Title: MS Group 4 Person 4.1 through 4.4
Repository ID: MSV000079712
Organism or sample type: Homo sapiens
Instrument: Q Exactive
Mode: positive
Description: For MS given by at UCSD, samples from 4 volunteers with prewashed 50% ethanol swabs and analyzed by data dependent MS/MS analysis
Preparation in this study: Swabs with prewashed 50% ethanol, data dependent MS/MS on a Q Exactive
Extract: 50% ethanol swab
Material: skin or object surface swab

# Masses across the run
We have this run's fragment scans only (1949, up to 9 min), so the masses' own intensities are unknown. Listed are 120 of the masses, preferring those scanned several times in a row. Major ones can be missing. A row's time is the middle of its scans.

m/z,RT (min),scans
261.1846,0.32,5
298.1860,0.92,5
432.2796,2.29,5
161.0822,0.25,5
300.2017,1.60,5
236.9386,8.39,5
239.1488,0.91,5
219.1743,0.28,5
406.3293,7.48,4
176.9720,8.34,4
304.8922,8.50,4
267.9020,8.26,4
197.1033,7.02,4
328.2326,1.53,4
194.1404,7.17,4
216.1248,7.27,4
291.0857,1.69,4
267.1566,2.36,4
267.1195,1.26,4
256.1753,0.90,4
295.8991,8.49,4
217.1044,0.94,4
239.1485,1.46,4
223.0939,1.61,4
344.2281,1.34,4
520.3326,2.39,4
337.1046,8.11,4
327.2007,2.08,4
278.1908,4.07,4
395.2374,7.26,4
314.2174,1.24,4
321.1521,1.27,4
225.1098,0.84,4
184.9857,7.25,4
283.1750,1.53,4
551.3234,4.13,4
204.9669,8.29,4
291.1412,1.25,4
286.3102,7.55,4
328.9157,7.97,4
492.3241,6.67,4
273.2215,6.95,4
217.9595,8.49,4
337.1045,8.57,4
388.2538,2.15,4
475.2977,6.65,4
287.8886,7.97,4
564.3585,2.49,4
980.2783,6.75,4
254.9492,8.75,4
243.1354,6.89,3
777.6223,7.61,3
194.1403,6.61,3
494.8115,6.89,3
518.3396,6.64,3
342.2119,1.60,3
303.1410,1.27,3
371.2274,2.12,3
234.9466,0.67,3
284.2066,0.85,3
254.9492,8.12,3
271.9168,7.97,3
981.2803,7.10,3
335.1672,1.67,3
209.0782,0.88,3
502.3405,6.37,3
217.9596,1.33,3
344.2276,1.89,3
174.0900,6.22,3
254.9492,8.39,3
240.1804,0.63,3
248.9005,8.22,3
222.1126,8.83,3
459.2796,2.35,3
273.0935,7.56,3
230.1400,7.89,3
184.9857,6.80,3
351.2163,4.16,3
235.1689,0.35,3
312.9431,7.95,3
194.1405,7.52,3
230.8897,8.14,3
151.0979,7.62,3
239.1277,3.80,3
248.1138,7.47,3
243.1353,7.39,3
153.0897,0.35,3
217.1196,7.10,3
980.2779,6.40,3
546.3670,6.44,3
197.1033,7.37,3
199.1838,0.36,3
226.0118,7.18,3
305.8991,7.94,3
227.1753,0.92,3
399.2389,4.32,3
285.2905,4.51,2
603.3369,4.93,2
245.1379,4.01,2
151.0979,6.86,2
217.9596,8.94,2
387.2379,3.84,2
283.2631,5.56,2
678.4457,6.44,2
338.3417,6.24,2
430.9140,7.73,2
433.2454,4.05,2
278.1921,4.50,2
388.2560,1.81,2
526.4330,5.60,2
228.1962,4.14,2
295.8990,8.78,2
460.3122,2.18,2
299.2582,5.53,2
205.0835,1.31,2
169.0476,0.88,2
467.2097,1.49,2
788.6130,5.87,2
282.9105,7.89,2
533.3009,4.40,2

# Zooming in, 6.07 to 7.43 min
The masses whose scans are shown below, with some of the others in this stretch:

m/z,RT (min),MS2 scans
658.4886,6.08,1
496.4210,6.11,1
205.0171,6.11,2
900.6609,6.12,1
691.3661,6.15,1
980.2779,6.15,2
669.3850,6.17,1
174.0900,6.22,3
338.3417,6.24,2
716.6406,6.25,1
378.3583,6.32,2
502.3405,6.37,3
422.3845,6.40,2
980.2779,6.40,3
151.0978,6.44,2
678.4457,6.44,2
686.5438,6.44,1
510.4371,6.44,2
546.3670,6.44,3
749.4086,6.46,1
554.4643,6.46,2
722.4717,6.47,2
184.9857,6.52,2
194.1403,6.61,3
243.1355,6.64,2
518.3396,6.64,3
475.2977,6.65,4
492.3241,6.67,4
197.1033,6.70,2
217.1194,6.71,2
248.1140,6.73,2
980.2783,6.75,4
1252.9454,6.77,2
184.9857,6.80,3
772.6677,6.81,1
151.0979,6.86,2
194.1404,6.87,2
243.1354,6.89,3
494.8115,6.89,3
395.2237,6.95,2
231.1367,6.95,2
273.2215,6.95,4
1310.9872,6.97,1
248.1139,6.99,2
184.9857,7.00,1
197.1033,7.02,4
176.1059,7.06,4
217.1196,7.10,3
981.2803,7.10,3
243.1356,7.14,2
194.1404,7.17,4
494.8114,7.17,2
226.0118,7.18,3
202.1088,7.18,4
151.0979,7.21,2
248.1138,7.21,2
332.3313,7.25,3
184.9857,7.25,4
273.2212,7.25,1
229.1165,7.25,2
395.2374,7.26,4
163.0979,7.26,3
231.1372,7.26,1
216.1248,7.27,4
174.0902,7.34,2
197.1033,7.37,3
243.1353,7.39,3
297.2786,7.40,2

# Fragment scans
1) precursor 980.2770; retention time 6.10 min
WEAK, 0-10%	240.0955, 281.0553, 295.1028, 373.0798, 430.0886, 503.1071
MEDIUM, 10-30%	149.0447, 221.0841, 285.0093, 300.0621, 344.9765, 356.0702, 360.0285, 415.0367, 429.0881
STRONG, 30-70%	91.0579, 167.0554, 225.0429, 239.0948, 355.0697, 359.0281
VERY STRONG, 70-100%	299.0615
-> Likely siloxane background ion.

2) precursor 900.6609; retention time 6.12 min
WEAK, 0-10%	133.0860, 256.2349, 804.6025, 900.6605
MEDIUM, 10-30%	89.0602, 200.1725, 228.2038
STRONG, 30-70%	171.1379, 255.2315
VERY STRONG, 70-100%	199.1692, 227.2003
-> Ion C46H94NO15+, likely [M+NH4]+ of C46H90O15; structure open. Likely class: Glycerolipids.
Assigned peaks: 89.0602 C4H9O2+; 171.1379 C10H19O2+; 199.1692 C12H23O2+; 227.2003 C14H27O2+; 255.2315 C16H31O2+; 900.6605 C46H94NO15+ (precursor)
Structure candidates for C46H90O15 [M+NH4]+, most likely first: CCCCCCCCCCCC(=O)OCCOCCOCCOCCOCCOCCOCCOCCOCCOCCOCCOCCOC(=O)CCCCCCCCC 0.48; CCCCCCCCCCCCCC(=O)OCCOCCOCCOCCOCCOCCOCCOCCOCCOCCOCCOCCOC(=O)CCCCCCC (in silico) 0.08; other 0.44

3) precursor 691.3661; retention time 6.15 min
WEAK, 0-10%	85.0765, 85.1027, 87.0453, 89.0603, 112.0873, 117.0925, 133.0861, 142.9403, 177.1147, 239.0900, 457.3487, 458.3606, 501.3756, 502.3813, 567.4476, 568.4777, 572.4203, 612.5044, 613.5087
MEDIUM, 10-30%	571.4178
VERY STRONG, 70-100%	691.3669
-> Fragments with one fitting formula: 89.0603 C4H9O2+, 85.0765 C4H9N2+.

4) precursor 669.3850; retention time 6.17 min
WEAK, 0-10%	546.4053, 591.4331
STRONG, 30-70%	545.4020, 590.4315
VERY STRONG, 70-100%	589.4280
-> Tentatively CCCCCCCCCCCCCCOCCOCCOCCOCCOCCOCCOCCOCCOS(=O)(=O)O or a related isomer (C30H62O12S, [M+Na]+).
Assigned peaks: 545.4020 C28H58NaO8+; 589.4280 C30H62NaO9+ loss of SO3

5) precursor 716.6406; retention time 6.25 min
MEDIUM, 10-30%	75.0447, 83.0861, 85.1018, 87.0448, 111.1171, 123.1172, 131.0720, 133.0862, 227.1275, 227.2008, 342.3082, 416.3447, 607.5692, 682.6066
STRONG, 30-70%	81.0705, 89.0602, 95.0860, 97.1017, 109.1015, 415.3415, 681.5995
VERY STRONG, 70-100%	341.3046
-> Best ion formula, uncertain: C42H86NO7+.
Assigned peaks: 75.0447 C3H7O2+; 81.0705 C6H9+; 83.0861 C6H11+; 85.1018 C6H13+; 87.0448 C4H7O2+; 95.0860 C7H11+; 97.1017 C7H13+; 109.1015 C8H13+; 111.1171 C8H15+; 123.1172 C9H15+; 227.1275 C12H19O4+; 227.2008 C14H27O2+; 341.3046 C21H41O3+; 415.3415 C24H47O5+; 607.5692 C39H75O4+

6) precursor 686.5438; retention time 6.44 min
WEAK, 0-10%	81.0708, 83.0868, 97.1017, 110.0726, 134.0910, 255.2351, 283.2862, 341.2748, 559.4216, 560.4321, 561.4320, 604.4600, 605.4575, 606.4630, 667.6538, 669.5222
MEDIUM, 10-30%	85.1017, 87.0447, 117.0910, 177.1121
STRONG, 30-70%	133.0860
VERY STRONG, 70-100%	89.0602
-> Tentatively CCCCCCCCCCCCCCCOCCOCCOCCOCCOCCOCCOCCOCCOCCOCCO or a related isomer (C35H72O11, [M+NH4]+).
Assigned peaks: 81.0708 C6H9+; 85.1017 C6H13+; 87.0447 C4H7O2+; 89.0602 C4H9O2+; 97.1017 C7H13+; 117.0910 C6H13O2+; 177.1121 C8H17O4+
Structure candidates for C35H72O11 [M+NH4]+, most likely first: CCCCCCCCCCCCCCCOCCOCCOCCOCCOCCOCCOCCOCCOCCOCCO 0.36; other 0.64

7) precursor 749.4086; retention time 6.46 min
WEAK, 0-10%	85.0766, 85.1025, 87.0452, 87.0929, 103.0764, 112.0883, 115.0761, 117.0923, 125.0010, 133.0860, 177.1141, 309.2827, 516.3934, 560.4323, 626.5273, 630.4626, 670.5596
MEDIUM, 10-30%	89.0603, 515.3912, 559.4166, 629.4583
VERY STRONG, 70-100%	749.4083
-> Fragments with one fitting formula: 117.0923 C6H13O2+, 115.0761 C6H11O2+, 103.0764 C5H11O2+, 89.0603 C4H9O2+, 87.0452 C4H7O2+, 85.0766 C4H9N2+.

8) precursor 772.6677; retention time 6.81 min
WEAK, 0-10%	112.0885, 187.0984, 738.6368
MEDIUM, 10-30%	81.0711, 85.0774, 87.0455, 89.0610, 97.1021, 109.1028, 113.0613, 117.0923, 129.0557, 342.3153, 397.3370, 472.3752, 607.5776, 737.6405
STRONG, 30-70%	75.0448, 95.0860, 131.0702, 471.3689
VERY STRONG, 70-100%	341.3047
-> Fragments with one fitting formula: 129.0557 C6H9O3+, 97.1021 C7H13+, 95.0860 C7H11+, 75.0448 C3H7O2+.

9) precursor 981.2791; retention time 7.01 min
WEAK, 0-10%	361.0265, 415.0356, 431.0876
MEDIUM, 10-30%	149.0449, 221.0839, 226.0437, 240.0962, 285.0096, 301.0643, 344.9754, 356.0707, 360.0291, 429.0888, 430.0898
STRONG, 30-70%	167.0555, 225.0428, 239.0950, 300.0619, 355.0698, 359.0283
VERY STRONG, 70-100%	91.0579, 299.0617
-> Likely siloxane background ion.

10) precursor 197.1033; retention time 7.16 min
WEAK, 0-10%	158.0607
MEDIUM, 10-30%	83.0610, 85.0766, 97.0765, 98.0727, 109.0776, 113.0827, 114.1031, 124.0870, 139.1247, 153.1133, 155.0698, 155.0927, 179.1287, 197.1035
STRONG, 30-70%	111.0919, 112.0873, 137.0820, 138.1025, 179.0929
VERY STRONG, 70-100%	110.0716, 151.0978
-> Ion C8H13N4O2+, likely [M+H]+ of C8H12N4O2; structure open.
Assigned peaks: 83.0610 C4H7N2+; 85.0766 C4H9N2+; 97.0765 C5H9N2+; 110.0716 C5H8N3+ loss of C3H5NO2; 111.0919 C6H11N2+ loss of C2H2N2O2; 112.0873 C5H10N3+ loss of C3H3NO2; 113.0827 C4H9N4+ loss of C4H4O2; 114.1031 C5H12N3+ loss of C3HNO2; 124.0870 C6H10N3+ loss of C2H3NO2; 137.0820 C6H9N4+ loss of C2H4O2; 138.1025 C7H12N3+ loss of CHNO2; 151.0978 C7H11N4+ loss of CH2O2; 153.1133 C7H13N4+ loss of CO2; 155.0698 C6H9N3O2+•; 155.0927 C6H11N4O+ loss of C2H2O; 179.0929 C8H11N4O+ loss of H2O; 197.1035 C8H13N4O2+ (precursor)
Structure candidates for C8H12N4O2 [M+H]+, most likely first: 2-acetamido-3-(1H-imidazol-5-yl)propanamide, CC(=O)NC(Cc1cnc[nH]1)C(N)=O 0.09; N-acetyl-2-amino-3-(1H-imidazol-5-yl)propanamide, CC(=O)NC(=O)C(N)Cc1cnc[nH]1 0.06; CC(=N)NC(Cc1cnc[nH]1)C(=O)O (in silico) 0.03; other 0.82

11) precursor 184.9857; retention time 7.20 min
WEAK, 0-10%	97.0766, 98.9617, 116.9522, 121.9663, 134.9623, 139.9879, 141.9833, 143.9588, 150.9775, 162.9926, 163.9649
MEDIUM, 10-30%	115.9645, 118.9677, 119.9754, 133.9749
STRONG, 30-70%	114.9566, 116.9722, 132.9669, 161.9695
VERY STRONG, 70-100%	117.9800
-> Likely inorganic or metal-containing ion.

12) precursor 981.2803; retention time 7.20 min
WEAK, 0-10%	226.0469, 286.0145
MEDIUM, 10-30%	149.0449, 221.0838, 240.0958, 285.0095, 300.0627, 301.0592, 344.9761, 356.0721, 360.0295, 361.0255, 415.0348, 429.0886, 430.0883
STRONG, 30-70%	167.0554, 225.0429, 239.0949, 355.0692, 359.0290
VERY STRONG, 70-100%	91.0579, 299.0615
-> Likely siloxane background ion.

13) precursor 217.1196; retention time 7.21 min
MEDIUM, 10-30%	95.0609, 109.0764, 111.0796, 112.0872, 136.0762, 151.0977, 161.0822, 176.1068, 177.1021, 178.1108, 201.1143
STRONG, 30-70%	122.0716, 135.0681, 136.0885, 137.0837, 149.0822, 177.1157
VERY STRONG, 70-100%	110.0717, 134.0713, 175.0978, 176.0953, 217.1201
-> Best ion formula, uncertain: C10H13N6+. The call may need more than this one scan.

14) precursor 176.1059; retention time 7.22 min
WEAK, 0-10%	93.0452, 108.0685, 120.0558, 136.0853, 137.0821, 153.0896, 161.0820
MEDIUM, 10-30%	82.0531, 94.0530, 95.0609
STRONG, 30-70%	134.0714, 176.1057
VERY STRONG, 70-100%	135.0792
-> Fragments with one fitting formula: 134.0714 C7H8N3+, 120.0558 C6H6N3+.

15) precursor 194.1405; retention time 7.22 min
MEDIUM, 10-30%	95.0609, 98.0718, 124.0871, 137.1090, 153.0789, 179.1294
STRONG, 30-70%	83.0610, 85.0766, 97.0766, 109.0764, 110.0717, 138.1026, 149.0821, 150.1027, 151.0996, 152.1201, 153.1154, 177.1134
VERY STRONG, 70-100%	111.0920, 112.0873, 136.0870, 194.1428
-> Mass differences fit NH3 to 177.1134, C2H7N to 149.0821. Candidate ion formulas, none certain: C9H16N5+ 0.88. Top candidate: [M+H]+ of C9H15N5. Assuming C9H16N5+: fragments: 150.1027 C8H12N3+, 149.0821 C7H9N4+, 138.1026 C7H12N3+, 136.0870 C7H10N3+, 124.0871 C6H10N3+, 112.0873 C5H10N3+, 111.0920 C6H11N2+, 110.0717 C5H8N3+, 109.0764 C6H9N2+, 98.0718 C4H8N3+, 97.0766 C5H9N2+, 95.0609 C5H7N2+, 85.0766 C4H9N2+, 83.0610 C4H7N2+.

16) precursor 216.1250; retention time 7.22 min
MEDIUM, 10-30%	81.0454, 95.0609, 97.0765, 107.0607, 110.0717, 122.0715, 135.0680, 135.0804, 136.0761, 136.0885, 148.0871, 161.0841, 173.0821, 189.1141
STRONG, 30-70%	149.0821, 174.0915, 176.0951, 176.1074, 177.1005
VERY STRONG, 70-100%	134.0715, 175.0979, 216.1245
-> Best ion formula, uncertain: C11H14N5+. The call may need more than this one scan.
Assigned peaks: 81.0454 C4H5N2+; 95.0609 C5H7N2+; 97.0765 C5H9N2+; 107.0607 C6H7N2+; 110.0717 C5H8N3+; 122.0715 C6H8N3+ loss of C5H6N2; 134.0715 C7H8N3+ loss of C4H6N2; 135.0804 C7H9N3+•; 148.0871 C8H10N3+ loss of C3H4N2; 149.0821 C7H9N4+ loss of C4H5N; 173.0821 C9H9N4+ loss of C2H5N; 175.0979 C9H11N4+ loss of C2H3N; 177.1005 C8H11N5+•; 189.1141 C10H13N4+ loss of HCN; 216.1245 C11H14N5+ (precursor)

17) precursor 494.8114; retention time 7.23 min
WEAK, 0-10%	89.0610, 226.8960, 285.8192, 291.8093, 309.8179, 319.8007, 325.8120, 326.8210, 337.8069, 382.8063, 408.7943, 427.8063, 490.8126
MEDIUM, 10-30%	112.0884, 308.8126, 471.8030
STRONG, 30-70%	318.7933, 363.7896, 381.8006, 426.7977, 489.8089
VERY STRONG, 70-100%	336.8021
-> Likely inorganic or metal-containing ion.

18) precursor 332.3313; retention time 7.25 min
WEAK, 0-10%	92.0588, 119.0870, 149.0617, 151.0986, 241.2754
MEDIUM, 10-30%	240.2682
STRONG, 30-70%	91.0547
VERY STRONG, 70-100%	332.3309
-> The ion is C23H42N+.
Assigned peaks: 91.0547 C7H7+; 240.2682 C16H34N+ loss of C7H8; 332.3309 C23H42N+ (precursor)

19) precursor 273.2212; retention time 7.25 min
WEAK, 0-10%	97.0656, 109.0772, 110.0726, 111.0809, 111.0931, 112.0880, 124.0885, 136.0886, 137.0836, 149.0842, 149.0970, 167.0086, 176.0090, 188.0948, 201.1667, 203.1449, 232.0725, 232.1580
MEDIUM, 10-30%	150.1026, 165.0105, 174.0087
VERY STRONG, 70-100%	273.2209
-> Fragments with one fitting formula: 149.0970 C10H13O+, 111.0809 C7H11O+, 97.0656 C6H9O+.

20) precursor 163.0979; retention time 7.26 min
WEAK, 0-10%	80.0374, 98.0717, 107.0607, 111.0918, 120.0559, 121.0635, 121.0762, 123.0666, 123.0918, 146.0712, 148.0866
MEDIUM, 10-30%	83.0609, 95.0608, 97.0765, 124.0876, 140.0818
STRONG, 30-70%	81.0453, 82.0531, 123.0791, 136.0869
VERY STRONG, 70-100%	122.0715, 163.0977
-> The ion is C8H11N4+.
Assigned peaks: 81.0453 C4H5N2+ loss of C4H6N2; 83.0609 C4H7N2+ loss of C4H4N2; 95.0608 C5H7N2+ loss of C3H4N2; 97.0765 C5H9N2+ loss of C3H2N2; 98.0717 C4H8N3+ loss of C4H3N; 107.0607 C6H7N2+ loss of C2H4N2; 120.0559 C6H6N3+ loss of C2H5N; 121.0762 C7H9N2+ loss of CH2N2; 122.0715 C6H8N3+ loss of C2H3N; 123.0666 C5H7N4+ loss of C3H4; 123.0791 C6H9N3+•; 123.0918 C7H11N2+ loss of CN2; 124.0876 C6H10N3+ loss of C2HN; 136.0869 C7H10N3+ loss of HCN; 146.0712 C8H8N3+ loss of NH3; 163.0977 C8H11N4+ (precursor)

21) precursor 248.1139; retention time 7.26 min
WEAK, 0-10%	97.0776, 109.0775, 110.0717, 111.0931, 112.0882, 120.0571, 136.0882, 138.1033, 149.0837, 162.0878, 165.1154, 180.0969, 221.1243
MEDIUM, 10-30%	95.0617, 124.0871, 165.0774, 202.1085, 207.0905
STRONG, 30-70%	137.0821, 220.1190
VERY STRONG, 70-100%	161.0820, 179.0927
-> Mass differences fit CO to 220.1190, CH2O2 to 202.1085. Candidate ion formulas, none certain: C10H18NO6+ 0.17.

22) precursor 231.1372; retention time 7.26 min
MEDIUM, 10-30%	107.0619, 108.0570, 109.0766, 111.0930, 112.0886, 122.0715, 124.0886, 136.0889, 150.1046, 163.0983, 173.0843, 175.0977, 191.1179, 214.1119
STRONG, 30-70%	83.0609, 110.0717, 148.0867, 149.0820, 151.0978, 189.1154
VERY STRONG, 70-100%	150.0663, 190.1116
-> Mass differences fit NH3 to 214.1119. Fragments with one fitting formula: 109.0766 C6H9N2+, 83.0609 C4H7N2+.

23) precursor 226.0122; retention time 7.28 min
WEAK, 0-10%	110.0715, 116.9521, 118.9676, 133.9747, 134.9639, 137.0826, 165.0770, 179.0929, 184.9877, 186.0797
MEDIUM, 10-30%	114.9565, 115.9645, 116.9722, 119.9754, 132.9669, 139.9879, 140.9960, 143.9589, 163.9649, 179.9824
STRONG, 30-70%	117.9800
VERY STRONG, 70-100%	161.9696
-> Likely inorganic or metal-containing ion.

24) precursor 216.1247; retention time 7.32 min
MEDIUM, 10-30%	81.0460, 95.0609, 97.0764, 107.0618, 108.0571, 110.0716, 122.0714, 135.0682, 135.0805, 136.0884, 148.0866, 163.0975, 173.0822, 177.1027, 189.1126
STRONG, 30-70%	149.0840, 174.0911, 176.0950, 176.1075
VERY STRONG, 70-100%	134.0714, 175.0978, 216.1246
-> Best ion formula, uncertain: C11H14N5+. The call may need more than this one scan.

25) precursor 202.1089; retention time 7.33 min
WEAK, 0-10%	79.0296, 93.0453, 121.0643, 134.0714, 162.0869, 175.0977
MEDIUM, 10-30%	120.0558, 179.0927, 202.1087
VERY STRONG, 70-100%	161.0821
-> The ion is C10H12N5+.
Assigned peaks: 79.0296 C4H3N2+; 93.0453 C5H5N2+; 120.0558 C6H6N3+ loss of C4H6N2; 134.0714 C7H8N3+ loss of C3H4N2; 161.0821 C8H9N4+ loss of C2H3N; 175.0977 C9H11N4+ loss of HCN; 202.1087 C10H12N5+ (precursor)

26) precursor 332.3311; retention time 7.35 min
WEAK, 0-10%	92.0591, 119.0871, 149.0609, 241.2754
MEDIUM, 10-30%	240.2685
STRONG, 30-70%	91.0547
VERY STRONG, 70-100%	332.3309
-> The ion is C23H42N+. Likely class: Benzene and substituted derivatives.
Assigned peaks: 91.0547 C7H7+; 240.2685 C16H34N+ loss of C7H8; 332.3309 C23H42N+ (precursor)

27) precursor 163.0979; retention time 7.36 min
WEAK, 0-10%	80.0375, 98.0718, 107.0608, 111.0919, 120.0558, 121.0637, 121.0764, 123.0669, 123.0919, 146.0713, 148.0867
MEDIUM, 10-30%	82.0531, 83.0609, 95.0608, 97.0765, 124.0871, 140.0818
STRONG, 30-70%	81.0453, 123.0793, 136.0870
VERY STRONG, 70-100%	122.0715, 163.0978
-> The ion is C8H11N4+.
Assigned peaks: 81.0453 C4H5N2+ loss of C4H6N2; 83.0609 C4H7N2+ loss of C4H4N2; 95.0608 C5H7N2+ loss of C3H4N2; 97.0765 C5H9N2+ loss of C3H2N2; 98.0718 C4H8N3+ loss of C4H3N; 107.0608 C6H7N2+ loss of C2H4N2; 120.0558 C6H6N3+ loss of C2H5N; 121.0764 C7H9N2+ loss of CH2N2; 122.0715 C6H8N3+ loss of C2H3N; 123.0669 C5H7N4+ loss of C3H4; 123.0793 C6H9N3+•; 123.0919 C7H11N2+ loss of CN2; 124.0871 C6H10N3+ loss of C2HN; 136.0870 C7H10N3+ loss of HCN; 146.0713 C8H8N3+ loss of NH3; 163.0978 C8H11N4+ (precursor)

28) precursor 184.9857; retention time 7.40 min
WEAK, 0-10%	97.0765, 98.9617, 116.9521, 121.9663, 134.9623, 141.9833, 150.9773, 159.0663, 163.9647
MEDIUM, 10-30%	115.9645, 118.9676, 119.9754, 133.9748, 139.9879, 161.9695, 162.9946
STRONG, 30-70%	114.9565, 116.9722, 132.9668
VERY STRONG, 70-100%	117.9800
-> Likely inorganic or metal-containing ion.

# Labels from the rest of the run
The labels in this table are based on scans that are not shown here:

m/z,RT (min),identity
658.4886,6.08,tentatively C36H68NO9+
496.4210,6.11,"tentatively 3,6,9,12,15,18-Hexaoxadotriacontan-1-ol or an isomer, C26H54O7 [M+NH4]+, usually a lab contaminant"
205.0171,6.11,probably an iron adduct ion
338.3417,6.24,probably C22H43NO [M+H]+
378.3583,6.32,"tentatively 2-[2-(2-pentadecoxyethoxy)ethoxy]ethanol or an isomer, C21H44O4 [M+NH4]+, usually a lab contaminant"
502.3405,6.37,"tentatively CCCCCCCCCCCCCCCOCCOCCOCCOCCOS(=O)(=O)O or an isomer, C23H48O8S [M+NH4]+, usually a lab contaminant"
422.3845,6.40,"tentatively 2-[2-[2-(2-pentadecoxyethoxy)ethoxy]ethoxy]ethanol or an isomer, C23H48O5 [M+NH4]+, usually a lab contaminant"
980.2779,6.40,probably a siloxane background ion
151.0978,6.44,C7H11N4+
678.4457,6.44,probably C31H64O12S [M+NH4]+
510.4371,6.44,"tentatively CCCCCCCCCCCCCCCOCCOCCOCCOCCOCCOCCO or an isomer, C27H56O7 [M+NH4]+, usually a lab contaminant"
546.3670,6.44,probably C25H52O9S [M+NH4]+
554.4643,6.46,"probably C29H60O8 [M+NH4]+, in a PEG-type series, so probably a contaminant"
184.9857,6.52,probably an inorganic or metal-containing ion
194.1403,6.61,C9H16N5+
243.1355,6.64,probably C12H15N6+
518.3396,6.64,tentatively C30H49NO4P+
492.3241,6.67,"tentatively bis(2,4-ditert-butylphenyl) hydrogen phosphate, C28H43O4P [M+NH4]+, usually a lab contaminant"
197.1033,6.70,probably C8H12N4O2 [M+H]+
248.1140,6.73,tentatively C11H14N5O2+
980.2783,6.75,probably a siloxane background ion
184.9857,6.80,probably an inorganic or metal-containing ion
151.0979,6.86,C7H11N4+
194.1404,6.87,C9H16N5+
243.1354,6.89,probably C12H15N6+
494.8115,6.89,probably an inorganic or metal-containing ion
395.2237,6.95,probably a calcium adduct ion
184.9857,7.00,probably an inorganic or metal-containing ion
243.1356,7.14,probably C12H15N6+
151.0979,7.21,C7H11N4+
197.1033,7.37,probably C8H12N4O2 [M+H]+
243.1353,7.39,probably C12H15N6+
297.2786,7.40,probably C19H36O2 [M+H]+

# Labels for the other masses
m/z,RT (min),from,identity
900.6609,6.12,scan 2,probably C46H90O15 [M+NH4]+
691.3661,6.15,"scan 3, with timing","probably [M+2Na-H]+ of the molecule that gives 669.3850 (C30H62O12S), usually a lab contaminant"
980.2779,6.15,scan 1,probably a siloxane background ion
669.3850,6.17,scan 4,"tentatively CCCCCCCCCCCCCCOCCOCCOCCOCCOCCOCCOCCOCCOS(=O)(=O)O or an isomer, C30H62O12S [M+Na]+, usually a lab contaminant"
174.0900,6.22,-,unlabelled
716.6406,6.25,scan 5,tentatively C42H86NO7+
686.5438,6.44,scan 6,"tentatively CCCCCCCCCCCCCCCOCCOCCOCCOCCOCCOCCOCCOCCOCCOCCO or an isomer, C35H72O11 [M+NH4]+, usually a lab contaminant"
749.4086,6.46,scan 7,unlabelled
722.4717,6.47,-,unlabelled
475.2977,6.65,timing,"probably [M+H]+ of the molecule that gives 492.3241 (C28H43O4P), usually a lab contaminant"
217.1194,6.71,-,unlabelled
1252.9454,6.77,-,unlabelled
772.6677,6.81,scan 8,unlabelled
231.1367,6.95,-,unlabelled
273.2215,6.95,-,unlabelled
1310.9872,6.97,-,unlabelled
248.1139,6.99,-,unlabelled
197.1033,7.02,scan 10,probably C8H12N4O2 [M+H]+
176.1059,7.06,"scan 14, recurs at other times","unlabelled (perhaps background, or a peak's tail)"
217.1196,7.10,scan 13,tentatively C10H13N6+
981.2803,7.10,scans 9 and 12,probably a siloxane background ion
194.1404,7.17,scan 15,unlabelled
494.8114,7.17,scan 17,probably an inorganic or metal-containing ion
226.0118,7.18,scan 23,probably an inorganic or metal-containing ion
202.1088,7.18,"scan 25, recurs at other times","C10H12N5+ (perhaps background, or a peak's tail)"
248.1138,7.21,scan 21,unlabelled
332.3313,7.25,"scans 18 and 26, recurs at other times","C23H42N+ (perhaps background, or a peak's tail)"
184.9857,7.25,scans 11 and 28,probably an inorganic or metal-containing ion
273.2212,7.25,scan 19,unlabelled
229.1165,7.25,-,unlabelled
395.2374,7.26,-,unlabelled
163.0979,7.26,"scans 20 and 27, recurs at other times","C8H11N4+ (perhaps background, or a peak's tail)"
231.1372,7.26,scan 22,unlabelled
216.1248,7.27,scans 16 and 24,tentatively C11H14N5+
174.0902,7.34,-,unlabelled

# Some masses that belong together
- At 6.17 min, 2 masses probably come from one molecule, tentatively CCCCCCCCCCCCCCOCCOCCOCCOCCOCCOCCOCCOCCOS(=O)(=O)O or an isomer (C30H62O12S), usually a lab contaminant: 669.3850 [M+Na]+ and 691.3661 [M+2Na-H]+.
- At 6.67 min, 2 masses probably come from one molecule, tentatively bis(2,4-ditert-butylphenyl) hydrogen phosphate (C28H43O4P), usually a lab contaminant: 492.3241 [M+NH4]+ and 475.2977 [M+H]+.